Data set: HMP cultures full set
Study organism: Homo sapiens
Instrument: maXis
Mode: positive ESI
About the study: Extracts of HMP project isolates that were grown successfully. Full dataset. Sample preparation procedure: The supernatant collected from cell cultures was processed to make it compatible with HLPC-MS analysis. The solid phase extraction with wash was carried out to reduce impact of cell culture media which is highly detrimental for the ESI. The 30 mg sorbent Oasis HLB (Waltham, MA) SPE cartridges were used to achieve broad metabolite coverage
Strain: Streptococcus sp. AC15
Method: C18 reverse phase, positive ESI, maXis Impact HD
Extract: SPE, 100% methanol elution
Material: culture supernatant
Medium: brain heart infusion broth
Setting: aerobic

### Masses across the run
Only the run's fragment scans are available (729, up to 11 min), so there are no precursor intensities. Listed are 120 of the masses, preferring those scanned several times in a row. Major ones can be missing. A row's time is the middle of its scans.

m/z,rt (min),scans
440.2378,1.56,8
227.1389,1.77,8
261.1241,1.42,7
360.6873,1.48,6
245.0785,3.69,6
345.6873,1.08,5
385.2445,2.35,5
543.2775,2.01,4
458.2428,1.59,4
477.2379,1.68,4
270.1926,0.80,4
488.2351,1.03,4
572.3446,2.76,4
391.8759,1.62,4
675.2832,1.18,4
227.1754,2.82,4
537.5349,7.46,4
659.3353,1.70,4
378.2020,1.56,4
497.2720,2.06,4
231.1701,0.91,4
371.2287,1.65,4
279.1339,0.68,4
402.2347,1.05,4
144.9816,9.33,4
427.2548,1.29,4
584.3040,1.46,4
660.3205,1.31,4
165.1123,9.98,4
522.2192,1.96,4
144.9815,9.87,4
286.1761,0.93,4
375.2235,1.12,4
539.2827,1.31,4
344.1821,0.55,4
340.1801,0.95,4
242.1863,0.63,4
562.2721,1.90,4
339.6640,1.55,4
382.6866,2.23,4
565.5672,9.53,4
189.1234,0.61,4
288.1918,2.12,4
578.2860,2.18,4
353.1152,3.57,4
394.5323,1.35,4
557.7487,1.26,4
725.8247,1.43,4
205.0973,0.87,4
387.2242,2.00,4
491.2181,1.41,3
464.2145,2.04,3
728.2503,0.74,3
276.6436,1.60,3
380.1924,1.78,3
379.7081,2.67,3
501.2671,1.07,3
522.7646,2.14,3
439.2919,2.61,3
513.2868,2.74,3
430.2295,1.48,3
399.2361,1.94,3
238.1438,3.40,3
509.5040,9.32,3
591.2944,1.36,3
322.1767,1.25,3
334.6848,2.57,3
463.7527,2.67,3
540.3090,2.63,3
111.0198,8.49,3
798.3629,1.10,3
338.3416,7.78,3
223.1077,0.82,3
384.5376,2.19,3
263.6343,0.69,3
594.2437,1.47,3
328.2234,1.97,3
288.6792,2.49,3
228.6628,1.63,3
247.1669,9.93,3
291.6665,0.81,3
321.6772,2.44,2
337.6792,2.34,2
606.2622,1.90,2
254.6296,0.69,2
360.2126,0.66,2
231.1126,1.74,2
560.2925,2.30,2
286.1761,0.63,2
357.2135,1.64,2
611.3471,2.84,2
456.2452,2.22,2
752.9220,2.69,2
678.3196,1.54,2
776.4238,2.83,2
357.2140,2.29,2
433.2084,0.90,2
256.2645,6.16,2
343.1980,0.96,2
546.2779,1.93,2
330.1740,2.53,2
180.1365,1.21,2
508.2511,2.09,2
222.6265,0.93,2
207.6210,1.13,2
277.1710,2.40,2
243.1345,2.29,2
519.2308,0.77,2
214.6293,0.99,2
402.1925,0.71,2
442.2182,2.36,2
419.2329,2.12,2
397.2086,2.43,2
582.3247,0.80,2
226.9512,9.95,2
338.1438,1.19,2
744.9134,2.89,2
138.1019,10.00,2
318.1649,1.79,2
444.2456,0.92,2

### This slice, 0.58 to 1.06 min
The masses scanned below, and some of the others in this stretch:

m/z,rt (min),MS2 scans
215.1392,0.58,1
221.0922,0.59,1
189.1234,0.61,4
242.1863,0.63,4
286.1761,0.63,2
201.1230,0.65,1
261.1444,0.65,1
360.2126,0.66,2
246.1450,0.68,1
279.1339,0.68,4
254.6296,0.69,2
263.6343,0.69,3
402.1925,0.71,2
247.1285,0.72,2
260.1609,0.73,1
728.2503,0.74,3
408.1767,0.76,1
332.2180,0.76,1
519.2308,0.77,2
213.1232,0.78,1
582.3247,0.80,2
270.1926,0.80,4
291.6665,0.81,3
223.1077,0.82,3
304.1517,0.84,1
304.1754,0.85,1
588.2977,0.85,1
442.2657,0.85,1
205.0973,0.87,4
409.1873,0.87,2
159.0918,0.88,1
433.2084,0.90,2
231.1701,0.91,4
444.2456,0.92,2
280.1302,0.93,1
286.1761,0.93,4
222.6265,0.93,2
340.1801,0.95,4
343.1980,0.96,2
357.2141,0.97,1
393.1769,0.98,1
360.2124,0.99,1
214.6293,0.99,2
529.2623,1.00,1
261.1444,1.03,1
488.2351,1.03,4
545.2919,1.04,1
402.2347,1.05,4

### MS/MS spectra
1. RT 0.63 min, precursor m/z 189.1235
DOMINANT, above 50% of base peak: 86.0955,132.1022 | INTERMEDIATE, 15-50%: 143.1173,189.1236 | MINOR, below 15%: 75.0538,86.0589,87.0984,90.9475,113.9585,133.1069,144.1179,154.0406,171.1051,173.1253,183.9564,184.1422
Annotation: Composition C8H17N2O3+; not identified further. Confidence 1.00.
Fragment ions:
86.0955 = C5H12N+
132.1022 = C6H14NO2+ loss of C2H3NO
143.1173 = C7H15N2O+ loss of CH2O2
189.1236 = C8H17N2O3+ precursor

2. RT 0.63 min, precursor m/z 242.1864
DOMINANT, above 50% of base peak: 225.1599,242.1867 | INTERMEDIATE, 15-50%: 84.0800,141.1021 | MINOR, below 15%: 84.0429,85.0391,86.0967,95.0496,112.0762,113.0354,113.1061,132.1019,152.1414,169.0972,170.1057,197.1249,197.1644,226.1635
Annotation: Likely formula C12H23N3O2 ([M+H]+, ion C12H24N3O2+). Confidence 0.73.
Ranked candidates for C12H23N3O2 [M+H]+:
3-(4-aminobutyl)-6-(2-methylpropyl)piperazine-2,5-dione, CC(C)CC1NC(=O)C(CCCCN)NC1=O (0.40)
3-(4-aminobutyl)-6-[(2S)-butan-2-yl]piperazine-2,5-dione, CCC(C)C1NC(=O)C(CCCCN)NC1=O (in silico) (0.10)
something else (0.50)
Fragment ions:
84.0429 = C4H6NO+
84.0800 = C5H10N+
85.0391 = C3H5N2O+
86.0967 = C5H12N+
95.0496 = C6H7O+
112.0762 = C6H10NO+
113.0354 = C4H5N2O2+
113.1061 = C6H13N2+
141.1021 = C7H13N2O+
169.0972 = C8H13N2O2+ loss of C4H11N
197.1644 = C11H21N2O+ loss of CH3NO
225.1599 = C12H21N2O2+ loss of NH3
242.1867 = C12H24N3O2+ precursor

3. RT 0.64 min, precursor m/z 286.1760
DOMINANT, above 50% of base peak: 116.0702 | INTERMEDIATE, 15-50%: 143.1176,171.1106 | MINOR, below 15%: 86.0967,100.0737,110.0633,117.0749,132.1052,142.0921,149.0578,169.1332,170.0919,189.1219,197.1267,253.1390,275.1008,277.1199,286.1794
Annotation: Likely formula C13H23N3O4 ([M+H]+, ion C13H24N3O4+). Confidence 1.00.
Ranked candidates for C13H23N3O4 [M+H]+:
CC(C)CC(N)C(=O)NCC(=O)N1CCCC1C(=O)O (0.04)
Gly-Ile-Pro, CCC(C)C(NC(=O)CN)C(=O)N1CCCC1C(=O)O (0.04)
Gly-Leu-Pro, CC(C)CC(NC(=O)CN)C(=O)N1CCCC1C(=O)O (0.03)
Ala-Val-Pro, CC(N)C(=O)NC(C(=O)N1CCCC1C(=O)O)C(C)C (0.03)
something else (0.86)
Fragment ions:
86.0967 = C5H12N+
116.0702 = C5H10NO2+
143.1176 = C7H15N2O+
169.1332 = C9H17N2O+
170.0919 = C7H12N3O2+
189.1219 = C8H17N2O3+ loss of C5H7NO
197.1267 = C10H17N2O2+ loss of C3H7NO2

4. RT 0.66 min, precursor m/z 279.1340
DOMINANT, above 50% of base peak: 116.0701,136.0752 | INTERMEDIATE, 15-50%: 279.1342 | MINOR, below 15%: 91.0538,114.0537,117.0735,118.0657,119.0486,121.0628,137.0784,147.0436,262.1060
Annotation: [M+H]+, C14H18N2O4, NC(Cc1ccc(O)cc1)C(=O)N1CCCC1C(=O)O, tyrosyl-proline [level 2] A positional isomer or stereoisomer could give the same spectrum.
Fragment ions:
91.0538 = C7H7+ benzyl/tropylium
114.0537 = C5H8NO2+ (*N1CCCC1C(=O)O)
116.0701 = C5H10NO2+ (*N1CCCC1C(=O)O)
119.0486 = C8H7O+
136.0752 = C8H10NO+ tyrosine immonium
147.0436 = C9H7O2+
262.1060 = C14H16NO4+ loss of NH3
279.1342 = C14H19N2O4+ precursor

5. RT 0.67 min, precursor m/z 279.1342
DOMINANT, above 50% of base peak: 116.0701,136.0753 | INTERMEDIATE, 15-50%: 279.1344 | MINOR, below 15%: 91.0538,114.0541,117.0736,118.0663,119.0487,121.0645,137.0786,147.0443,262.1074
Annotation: tyrosyl-proline, C14H18N2O4, [M+H]+, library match (level 2). SMILES NC(Cc1ccc(O)cc1)C(=O)N1CCCC1C(=O)O Stereochemistry is not determined.
Fragment ions:
91.0538 = C7H7+ benzyl/tropylium
114.0541 = C5H8NO2+ (*N1CCCC1C(=O)O)
116.0701 = C5H10NO2+ (*N1CCCC1C(=O)O)
119.0487 = C8H7O+
121.0645 = C8H9O+
136.0753 = C8H10NO+ tyrosine immonium
147.0443 = C9H7O2+
262.1074 = C14H16NO4+ loss of NH3
279.1344 = C14H19N2O4+ precursor

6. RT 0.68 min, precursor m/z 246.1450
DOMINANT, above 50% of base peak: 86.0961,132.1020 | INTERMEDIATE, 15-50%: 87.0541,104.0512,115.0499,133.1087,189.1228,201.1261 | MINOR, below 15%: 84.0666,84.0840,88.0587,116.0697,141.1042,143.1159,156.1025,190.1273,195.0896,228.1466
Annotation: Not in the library, but it fragments like H-Gly-Gly-Pro-OH (NCC(=O)NCC(=O)N1CCCC1C(=O)O) offset by +16.0313 = +CH4. Likely C10H19N3O4, observed as [M+H]+. The scaffold is a hypothesis.
Fragment ions:
86.0961 = C5H12N+
87.0541 = C3H7N2O+
115.0499 = C4H7N2O2+
116.0697 = C5H10NO2+
132.1020 = C6H14NO2+
189.1228 = C8H17N2O3+ loss of C2H3NO

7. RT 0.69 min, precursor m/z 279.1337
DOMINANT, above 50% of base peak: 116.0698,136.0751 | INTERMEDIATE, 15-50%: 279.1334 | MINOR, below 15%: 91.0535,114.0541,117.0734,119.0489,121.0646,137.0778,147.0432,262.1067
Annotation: [M+H]+ of tyrosyl-proline (C14H18N2O4); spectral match. NC(Cc1ccc(O)cc1)C(=O)N1CCCC1C(=O)O.
Fragment ions:
91.0535 = C7H7+ benzyl/tropylium
114.0541 = C5H8NO2+ (*N1CCCC1C(=O)O)
116.0698 = C5H10NO2+ (*N1CCCC1C(=O)O)
119.0489 = C8H7O+
121.0646 = C8H9O+
136.0751 = C8H10NO+ tyrosine immonium
147.0432 = C9H7O2+
262.1067 = C14H16NO4+ loss of NH3
279.1334 = C14H19N2O4+ precursor

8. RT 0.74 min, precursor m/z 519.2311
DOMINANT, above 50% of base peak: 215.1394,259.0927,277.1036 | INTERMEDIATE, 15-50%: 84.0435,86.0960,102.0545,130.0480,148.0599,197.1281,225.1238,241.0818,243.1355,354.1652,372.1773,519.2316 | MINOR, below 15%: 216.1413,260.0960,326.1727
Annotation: Likely formula C21H34N4O11 ([M+H]+, ion C21H35N4O11+). Confidence 0.99.
Ranked candidates for C21H34N4O11 [M+H]+:
CC(C)CC(NC(=O)C(N)CCC(=O)O)C(=O)NC(CCC(=O)O)C(=O)NC(CCC(=O)O)C(=O)O (in silico) (0.15)
something else (0.85)
Fragment ions:
84.0435 = C4H6NO+
86.0960 = C5H12N+
102.0545 = C4H8NO2+
148.0599 = C5H10NO4+
197.1281 = C10H17N2O2+
215.1394 = C10H19N2O3+
225.1238 = C11H17N2O3+
241.0818 = C10H13N2O5+
259.0927 = C10H15N2O6+
277.1036 = C10H17N2O7+
354.1652 = C16H24N3O6+
372.1773 = C16H26N3O7+
519.2316 = C21H35N4O11+ precursor

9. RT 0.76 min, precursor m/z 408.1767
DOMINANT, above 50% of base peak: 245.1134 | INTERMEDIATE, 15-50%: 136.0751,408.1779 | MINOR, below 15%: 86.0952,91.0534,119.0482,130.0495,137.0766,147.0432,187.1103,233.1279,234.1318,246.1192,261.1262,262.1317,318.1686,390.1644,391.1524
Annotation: Composition C19H26N3O7+; not identified further. Confidence 1.00. Likely class: Polypeptides.
Fragment ions:
119.0482 = C8H7O+
136.0751 = C8H10NO+
147.0432 = C9H7O2+
233.1279 = C13H17N2O2+
245.1134 = C10H17N2O5+
408.1779 = C19H26N3O7+ precursor

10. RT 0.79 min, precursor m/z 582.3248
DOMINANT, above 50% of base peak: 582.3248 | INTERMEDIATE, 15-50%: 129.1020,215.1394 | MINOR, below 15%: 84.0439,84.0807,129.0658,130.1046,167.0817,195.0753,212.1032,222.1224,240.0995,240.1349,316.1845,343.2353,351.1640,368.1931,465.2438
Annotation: Likely formula C26H43N7O8 ([M+H]+, ion C26H44N7O8+). Confidence 0.98.
Fragment ions:
84.0439 = C4H6NO+
84.0807 = C5H10N+
129.0658 = C5H9N2O2+
129.1020 = C6H13N2O+
215.1394 = C10H19N2O3+
368.1931 = C16H26N5O5+
582.3248 = C26H44N7O8+ precursor

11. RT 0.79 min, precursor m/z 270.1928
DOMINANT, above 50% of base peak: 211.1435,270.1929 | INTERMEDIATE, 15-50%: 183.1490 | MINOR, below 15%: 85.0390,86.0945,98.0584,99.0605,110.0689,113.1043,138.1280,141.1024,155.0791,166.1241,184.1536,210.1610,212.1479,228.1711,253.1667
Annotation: Likely formula C12H23N5O2 ([M+H]+, ion C12H24N5O2+). Confidence 0.95.
Ranked candidates for C12H23N5O2 [M+H]+:
cyclo(L-Leu-Arg), CC(C)CC1NC(=O)C(CCCNC(=N)N)NC1=O (0.44)
CCC(C)C1NC(=O)C(CCCNC(=N)N)NC1=O (in silico) (0.07)
something else (0.49)
Fragment ions:
138.1280 = C9H16N+
141.1024 = C7H13N2O+
183.1490 = C10H19N2O+ loss of C2H5N3O
210.1610 = C11H20N3O+ loss of CH4N2O
211.1435 = C11H19N2O2+ loss of CH5N3
253.1667 = C12H21N4O2+ loss of NH3
270.1929 = C12H24N5O2+ precursor

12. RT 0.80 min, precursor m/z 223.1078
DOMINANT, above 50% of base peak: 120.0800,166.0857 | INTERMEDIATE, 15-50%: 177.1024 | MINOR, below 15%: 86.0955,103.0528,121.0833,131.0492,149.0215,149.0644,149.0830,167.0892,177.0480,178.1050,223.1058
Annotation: C11H14N2O3, seen as [M+H]+. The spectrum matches Glycyl-L-phenylalanine, NCC(=O)NC(Cc1ccccc1)C(=O)O (MSI level 2). Isomers are not excluded.
Fragment ions:
103.0528 = C8H7+
120.0800 = C8H10N+ phenylalanine immonium
131.0492 = C9H7O+ loss of C2H8N2O2
166.0857 = C9H12NO2+ (*NC(Cc1ccccc1)C(=O)O)
177.1024 = C10H13N2O+ loss of CH2O2
223.1058 = C11H15N2O3+ precursor

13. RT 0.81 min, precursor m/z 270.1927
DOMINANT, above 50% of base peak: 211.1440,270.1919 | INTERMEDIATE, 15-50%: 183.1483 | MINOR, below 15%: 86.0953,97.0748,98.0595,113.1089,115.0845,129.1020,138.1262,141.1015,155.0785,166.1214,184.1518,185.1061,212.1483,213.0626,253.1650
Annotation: Likely formula C12H23N5O2 ([M+H]+, ion C12H24N5O2+). Confidence 0.95. Likely class: Carboxylic acids and derivatives.
Ranked candidates for C12H23N5O2 [M+H]+:
cyclo(L-Leu-Arg), CC(C)CC1NC(=O)C(CCCNC(=N)N)NC1=O (0.44)
CCC(C)C1NC(=O)C(CCCNC(=N)N)NC1=O (in silico) (0.07)
something else (0.49)
Fragment ions:
86.0953 = C5H12N+
98.0595 = C5H8NO+
138.1262 = C9H16N+
141.1015 = C7H13N2O+
166.1214 = C10H16NO+
183.1483 = C10H19N2O+ loss of C2H5N3O
211.1440 = C11H19N2O2+ loss of CH5N3
253.1650 = C12H21N4O2+ loss of NH3
270.1919 = C12H24N5O2+ precursor

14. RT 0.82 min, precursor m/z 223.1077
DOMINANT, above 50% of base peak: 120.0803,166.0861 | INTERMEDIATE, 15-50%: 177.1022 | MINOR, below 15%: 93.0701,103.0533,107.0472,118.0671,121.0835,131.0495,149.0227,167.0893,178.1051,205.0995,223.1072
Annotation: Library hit: Glycyl-L-phenylalanine; C11H14N2O3; [M+H]+; NCC(=O)NC(Cc1ccccc1)C(=O)O.
Fragment ions:
93.0701 = C7H9+ (*Cc1ccccc1)
103.0533 = C8H7+
120.0803 = C8H10N+ phenylalanine immonium
131.0495 = C9H7O+ loss of C2H8N2O2
166.0861 = C9H12NO2+ (*NC(Cc1ccccc1)C(=O)O)
177.1022 = C10H13N2O+ loss of CH2O2
223.1072 = C11H15N2O3+ precursor

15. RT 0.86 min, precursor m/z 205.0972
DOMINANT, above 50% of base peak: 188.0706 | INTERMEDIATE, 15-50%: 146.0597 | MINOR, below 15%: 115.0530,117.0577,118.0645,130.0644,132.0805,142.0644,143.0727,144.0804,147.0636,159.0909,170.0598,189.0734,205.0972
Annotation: Neutral formula C11H12N2O2 ([M+H]+); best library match Tryptophan, SMILES O=C(O)C(N)Cc1c[nH]c2ccccc12. The spectrum does not separate it from O=C(O)CNCc1c[nH]c2ccccc12.
Fragment ions:
115.0530 = C9H7+ loss of C2H6N2O2
118.0645 = C8H8N+ loss of C3H5NO2
130.0644 = C9H8N+ loss of C2H5NO2
132.0805 = C9H10N+ loss of C2H3NO2
142.0644 = C10H8N+ loss of CH5NO2
144.0804 = C10H10N+ loss of CH3NO2
146.0597 = C9H8NO+ loss of C2H5NO
159.0909 = C10H11N2+ loss of CH2O2
170.0598 = C11H8NO+ loss of H2O + NH3
188.0706 = C11H10NO2+ loss of NH3
205.0972 = C11H13N2O2+ precursor

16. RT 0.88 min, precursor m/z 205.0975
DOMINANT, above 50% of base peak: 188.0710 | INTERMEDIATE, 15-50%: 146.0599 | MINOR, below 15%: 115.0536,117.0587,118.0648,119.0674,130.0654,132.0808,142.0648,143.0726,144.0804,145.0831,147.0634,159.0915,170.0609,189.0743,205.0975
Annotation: [M+H]+, C11H12N2O2, NC(Cc1c[nH]c2ccccc12)C(=O)O, Tryptophan [level 2] Ambiguous: O=C(O)CNCc1c[nH]c2ccccc12 fits too.
Fragment ions:
115.0536 = C9H7+ loss of C2H6N2O2
118.0648 = C8H8N+ loss of C3H5NO2
130.0654 = C9H8N+ loss of C2H5NO2
132.0808 = C9H10N+ loss of C2H3NO2
142.0648 = C10H8N+ loss of CH5NO2
144.0804 = C10H10N+ loss of CH3NO2
146.0599 = C9H8NO+ loss of C2H5NO
159.0915 = C10H11N2+ loss of CH2O2
170.0609 = C11H8NO+ loss of H2O + NH3
188.0710 = C11H10NO2+ loss of NH3
205.0975 = C11H13N2O2+ precursor

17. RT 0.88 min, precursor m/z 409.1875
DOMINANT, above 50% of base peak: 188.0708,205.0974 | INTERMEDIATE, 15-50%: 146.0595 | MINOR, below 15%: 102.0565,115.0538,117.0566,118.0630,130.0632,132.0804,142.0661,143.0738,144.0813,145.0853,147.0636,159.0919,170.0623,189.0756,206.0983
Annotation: Comes out with scan 15, and together they fit one molecule, C11H12N2O2, as [M+H]+ there and [2M+H]+ here. That would make the ion C22H25N4O4+.
Fragment ions:
132.0804 = C9H10N+
144.0813 = C10H10N+
146.0595 = C9H8NO+
159.0919 = C10H11N2+
188.0708 = C11H10NO2+
205.0974 = C11H13N2O2+

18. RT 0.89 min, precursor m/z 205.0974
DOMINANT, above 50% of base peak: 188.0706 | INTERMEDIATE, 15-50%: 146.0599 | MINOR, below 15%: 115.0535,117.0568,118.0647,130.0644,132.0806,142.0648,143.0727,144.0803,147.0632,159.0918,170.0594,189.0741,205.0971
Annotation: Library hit: Tryptophan; C11H12N2O2; [M+H]+; NC(Cc1c[nH]c2ccccc12)C(=O)O. Could also be O=C(O)CNCc1c[nH]c2ccccc12.
Fragment ions:
115.0535 = C9H7+ loss of C2H6N2O2
118.0647 = C8H8N+ loss of C3H5NO2
130.0644 = C9H8N+ loss of C2H5NO2
132.0806 = C9H10N+ loss of C2H3NO2
142.0648 = C10H8N+ loss of CH5NO2
144.0803 = C10H10N+ loss of CH3NO2
146.0599 = C9H8NO+ loss of C2H5NO
159.0918 = C10H11N2+ loss of CH2O2
170.0594 = C11H8NO+ loss of H2O + NH3
188.0706 = C11H10NO2+ loss of NH3
205.0971 = C11H13N2O2+ precursor

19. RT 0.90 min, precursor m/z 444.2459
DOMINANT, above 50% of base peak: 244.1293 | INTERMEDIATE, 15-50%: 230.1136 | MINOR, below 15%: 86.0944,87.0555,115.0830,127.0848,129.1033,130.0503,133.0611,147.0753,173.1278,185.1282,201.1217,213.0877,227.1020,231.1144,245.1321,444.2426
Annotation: Likely formula C19H33N5O7 ([M+H]+, ion C19H34N5O7+). Confidence 0.97.
Ranked candidates for C19H33N5O7 [M+H]+:
CCC(C)C(NC(=O)C(N)CO)C(=O)N1CCCC1C(=O)NC(CCC(N)=O)C(=O)O (in silico) (0.13)
CC(C)CC(NC(=O)C(N)CO)C(=O)N1CCCC1C(=O)NC(CCC(N)=O)C(=O)O (in silico) (0.06)
something else (0.81)
Fragment ions:
130.0503 = C5H8NO3+
147.0753 = C5H11N2O3+
173.1278 = C8H17N2O2+
227.1020 = C10H15N2O4+
230.1136 = C9H16N3O4+
244.1293 = C10H18N3O4+
444.2426 = C19H34N5O7+ precursor

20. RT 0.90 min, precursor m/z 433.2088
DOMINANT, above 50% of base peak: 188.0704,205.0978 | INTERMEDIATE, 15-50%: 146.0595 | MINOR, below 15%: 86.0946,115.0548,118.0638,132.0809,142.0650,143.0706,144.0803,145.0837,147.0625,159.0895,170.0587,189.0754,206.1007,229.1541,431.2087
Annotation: Likely formula C21H28N4O6 ([M+H]+, ion C21H29N4O6+). Confidence 0.96.
Fragment ions:
118.0638 = C8H8N+
132.0809 = C9H10N+
143.0706 = C7H11O3+
144.0803 = C10H10N+
146.0595 = C9H8NO+
188.0704 = C11H10NO2+
205.0978 = C11H13N2O2+

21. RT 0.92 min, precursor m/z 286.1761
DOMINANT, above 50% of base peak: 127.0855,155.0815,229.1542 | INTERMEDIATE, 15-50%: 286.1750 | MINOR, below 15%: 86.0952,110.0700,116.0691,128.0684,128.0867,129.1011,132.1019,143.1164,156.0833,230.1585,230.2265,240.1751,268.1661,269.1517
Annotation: Likely formula C13H23N3O4 ([M+H]+, ion C13H24N3O4+). Confidence 0.96.
Ranked candidates for C13H23N3O4 [M+H]+:
Gly-Pro-Leu, CC(C)CC(NC(=O)C1CCCN1C(=O)CN)C(=O)O (0.23)
Gly-Pro-Ile, CCC(C)C(NC(=O)C1CCCN1C(=O)CN)C(=O)O (0.19)
something else (0.58)
Fragment ions:
86.0952 = C5H12N+
116.0691 = C5H10NO2+
127.0855 = C6H11N2O+
132.1019 = C6H14NO2+
155.0815 = C7H11N2O2+
229.1542 = C11H21N2O3+ loss of C2H3NO
268.1661 = C13H22N3O3+ loss of H2O
286.1750 = C13H24N3O4+ precursor

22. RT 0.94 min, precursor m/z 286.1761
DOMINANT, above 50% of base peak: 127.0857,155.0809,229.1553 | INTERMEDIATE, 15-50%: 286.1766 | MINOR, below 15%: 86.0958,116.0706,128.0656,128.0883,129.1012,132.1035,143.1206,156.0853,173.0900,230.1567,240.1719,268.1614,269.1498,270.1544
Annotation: Likely formula C13H23N3O4 ([M+H]+, ion C13H24N3O4+). Confidence 0.97.
Ranked candidates for C13H23N3O4 [M+H]+:
Gly-Pro-Ile, CCC(C)C(NC(=O)C1CCCN1C(=O)CN)C(=O)O (0.20)
Gly-Pro-Leu, CC(C)CC(NC(=O)C1CCCN1C(=O)CN)C(=O)O (0.17)
something else (0.63)
Fragment ions:
86.0958 = C5H12N+
127.0857 = C6H11N2O+
129.1012 = C6H13N2O+
155.0809 = C7H11N2O2+
229.1553 = C11H21N2O3+ loss of C2H3NO
269.1498 = C13H21N2O4+ loss of NH3
286.1766 = C13H24N3O4+ precursor

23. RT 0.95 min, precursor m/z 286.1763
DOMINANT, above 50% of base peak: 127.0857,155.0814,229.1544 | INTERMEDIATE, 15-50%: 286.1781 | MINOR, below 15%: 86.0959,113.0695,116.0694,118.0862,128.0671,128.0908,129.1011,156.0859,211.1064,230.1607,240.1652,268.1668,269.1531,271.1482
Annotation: Likely formula C13H23N3O4 ([M+H]+, ion C13H24N3O4+). Confidence 0.97.
Ranked candidates for C13H23N3O4 [M+H]+:
Gly-Pro-Ile, CCC(C)C(NC(=O)C1CCCN1C(=O)CN)C(=O)O (0.20)
Gly-Pro-Leu, CC(C)CC(NC(=O)C1CCCN1C(=O)CN)C(=O)O (0.17)
something else (0.63)
Fragment ions:
86.0959 = C5H12N+
116.0694 = C5H10NO2+
127.0857 = C6H11N2O+
155.0814 = C7H11N2O2+
211.1064 = C10H15N2O3+ loss of C3H9NO
229.1544 = C11H21N2O3+ loss of C2H3NO
268.1668 = C13H22N3O3+ loss of H2O
286.1781 = C13H24N3O4+ precursor

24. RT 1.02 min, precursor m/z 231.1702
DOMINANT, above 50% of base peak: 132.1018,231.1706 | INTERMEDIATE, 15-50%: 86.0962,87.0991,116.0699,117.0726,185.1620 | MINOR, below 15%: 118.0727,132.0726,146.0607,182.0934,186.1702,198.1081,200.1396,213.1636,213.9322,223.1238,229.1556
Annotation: Likely formula C11H22N2O3 ([M+H]+, ion C11H23N2O3+). Confidence 0.97. Likely class: Carboxylic acids and derivatives.
Ranked candidates for C11H22N2O3 [M+H]+:
Valylleucine, CC(C)CC(NC(=O)C(N)C(C)C)C(=O)O (0.07)
ValylIsoleucine, CCC(C)C(NC(=O)C(N)C(C)C)C(=O)O (0.07)
Leucylvaline, CC(C)CC(N)C(=O)NC(C(=O)O)C(C)C (0.05)
CCCCNCC(=O)NC(C(=O)O)C(C)C (0.03)
2-(5-aminopentanoylamino)-4-methylpentanoic acid, CC(C)CC(NC(=O)CCCCN)C(=O)O (0.03)
something else (0.75)
Fragment ions:
86.0962 = C5H12N+
116.0699 = C5H10NO2+
132.1018 = C6H14NO2+ loss of C5H9NO
231.1706 = C11H23N2O3+ precursor

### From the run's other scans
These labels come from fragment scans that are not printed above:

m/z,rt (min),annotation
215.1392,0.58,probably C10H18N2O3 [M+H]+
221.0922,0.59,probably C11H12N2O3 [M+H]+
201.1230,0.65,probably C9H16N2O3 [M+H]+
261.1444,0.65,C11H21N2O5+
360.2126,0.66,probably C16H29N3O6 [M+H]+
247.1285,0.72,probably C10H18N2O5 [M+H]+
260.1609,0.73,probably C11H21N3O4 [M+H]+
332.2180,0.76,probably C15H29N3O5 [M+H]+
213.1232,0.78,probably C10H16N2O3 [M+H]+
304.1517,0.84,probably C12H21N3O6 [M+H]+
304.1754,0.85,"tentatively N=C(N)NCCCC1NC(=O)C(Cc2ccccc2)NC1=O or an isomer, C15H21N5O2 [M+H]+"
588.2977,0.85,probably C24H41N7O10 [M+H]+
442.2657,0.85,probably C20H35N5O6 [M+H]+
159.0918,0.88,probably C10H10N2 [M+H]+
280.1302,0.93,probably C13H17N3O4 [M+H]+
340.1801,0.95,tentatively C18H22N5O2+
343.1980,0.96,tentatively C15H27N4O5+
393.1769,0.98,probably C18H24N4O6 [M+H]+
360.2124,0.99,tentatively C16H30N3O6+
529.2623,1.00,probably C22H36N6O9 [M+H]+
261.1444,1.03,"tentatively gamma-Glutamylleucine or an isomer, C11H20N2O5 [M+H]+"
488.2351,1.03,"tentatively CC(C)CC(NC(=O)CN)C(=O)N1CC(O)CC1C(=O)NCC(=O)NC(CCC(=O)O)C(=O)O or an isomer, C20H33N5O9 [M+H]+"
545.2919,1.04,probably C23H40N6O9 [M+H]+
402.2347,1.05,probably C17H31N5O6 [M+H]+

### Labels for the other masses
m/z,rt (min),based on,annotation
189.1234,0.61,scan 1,C8H17N2O3+
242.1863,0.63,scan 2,probably C12H23N3O2 [M+H]+
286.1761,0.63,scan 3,probably C13H23N3O4 [M+H]+
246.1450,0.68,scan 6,probably C10H19N3O4 [M+H]+
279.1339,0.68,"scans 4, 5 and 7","putatively tyrosyl-proline, C14H18N2O4 [M+H]+"
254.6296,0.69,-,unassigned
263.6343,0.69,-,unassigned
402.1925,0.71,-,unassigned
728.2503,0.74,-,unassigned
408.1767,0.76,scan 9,C19H26N3O7+
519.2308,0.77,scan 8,probably C21H34N4O11 [M+H]+
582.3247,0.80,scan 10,probably C26H43N7O8 [M+H]+
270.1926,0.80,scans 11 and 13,probably C12H23N5O2 [M+H]+
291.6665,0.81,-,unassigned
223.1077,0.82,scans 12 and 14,"putatively Glycyl-L-phenylalanine, C11H14N2O3 [M+H]+"
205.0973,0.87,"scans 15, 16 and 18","putatively Tryptophan or an isomer, C11H12N2O2 [M+H]+"
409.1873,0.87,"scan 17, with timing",probably [2M+H]+ of the molecule that gives 205.0973 (putatively Tryptophan or an isomer)
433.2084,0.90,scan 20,probably C21H28N4O6 [M+H]+
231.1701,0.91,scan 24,probably C11H22N2O3 [M+H]+
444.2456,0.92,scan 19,probably C19H33N5O7 [M+H]+
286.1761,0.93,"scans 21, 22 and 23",probably C13H23N3O4 [M+H]+
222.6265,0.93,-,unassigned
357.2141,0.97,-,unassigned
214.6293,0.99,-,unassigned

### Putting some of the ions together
- At 0.87 min, 2 masses probably come from one molecule, putatively Tryptophan or an isomer (C11H12N2O2): 205.0973 [M+H]+ and 409.1873 [2M+H]+.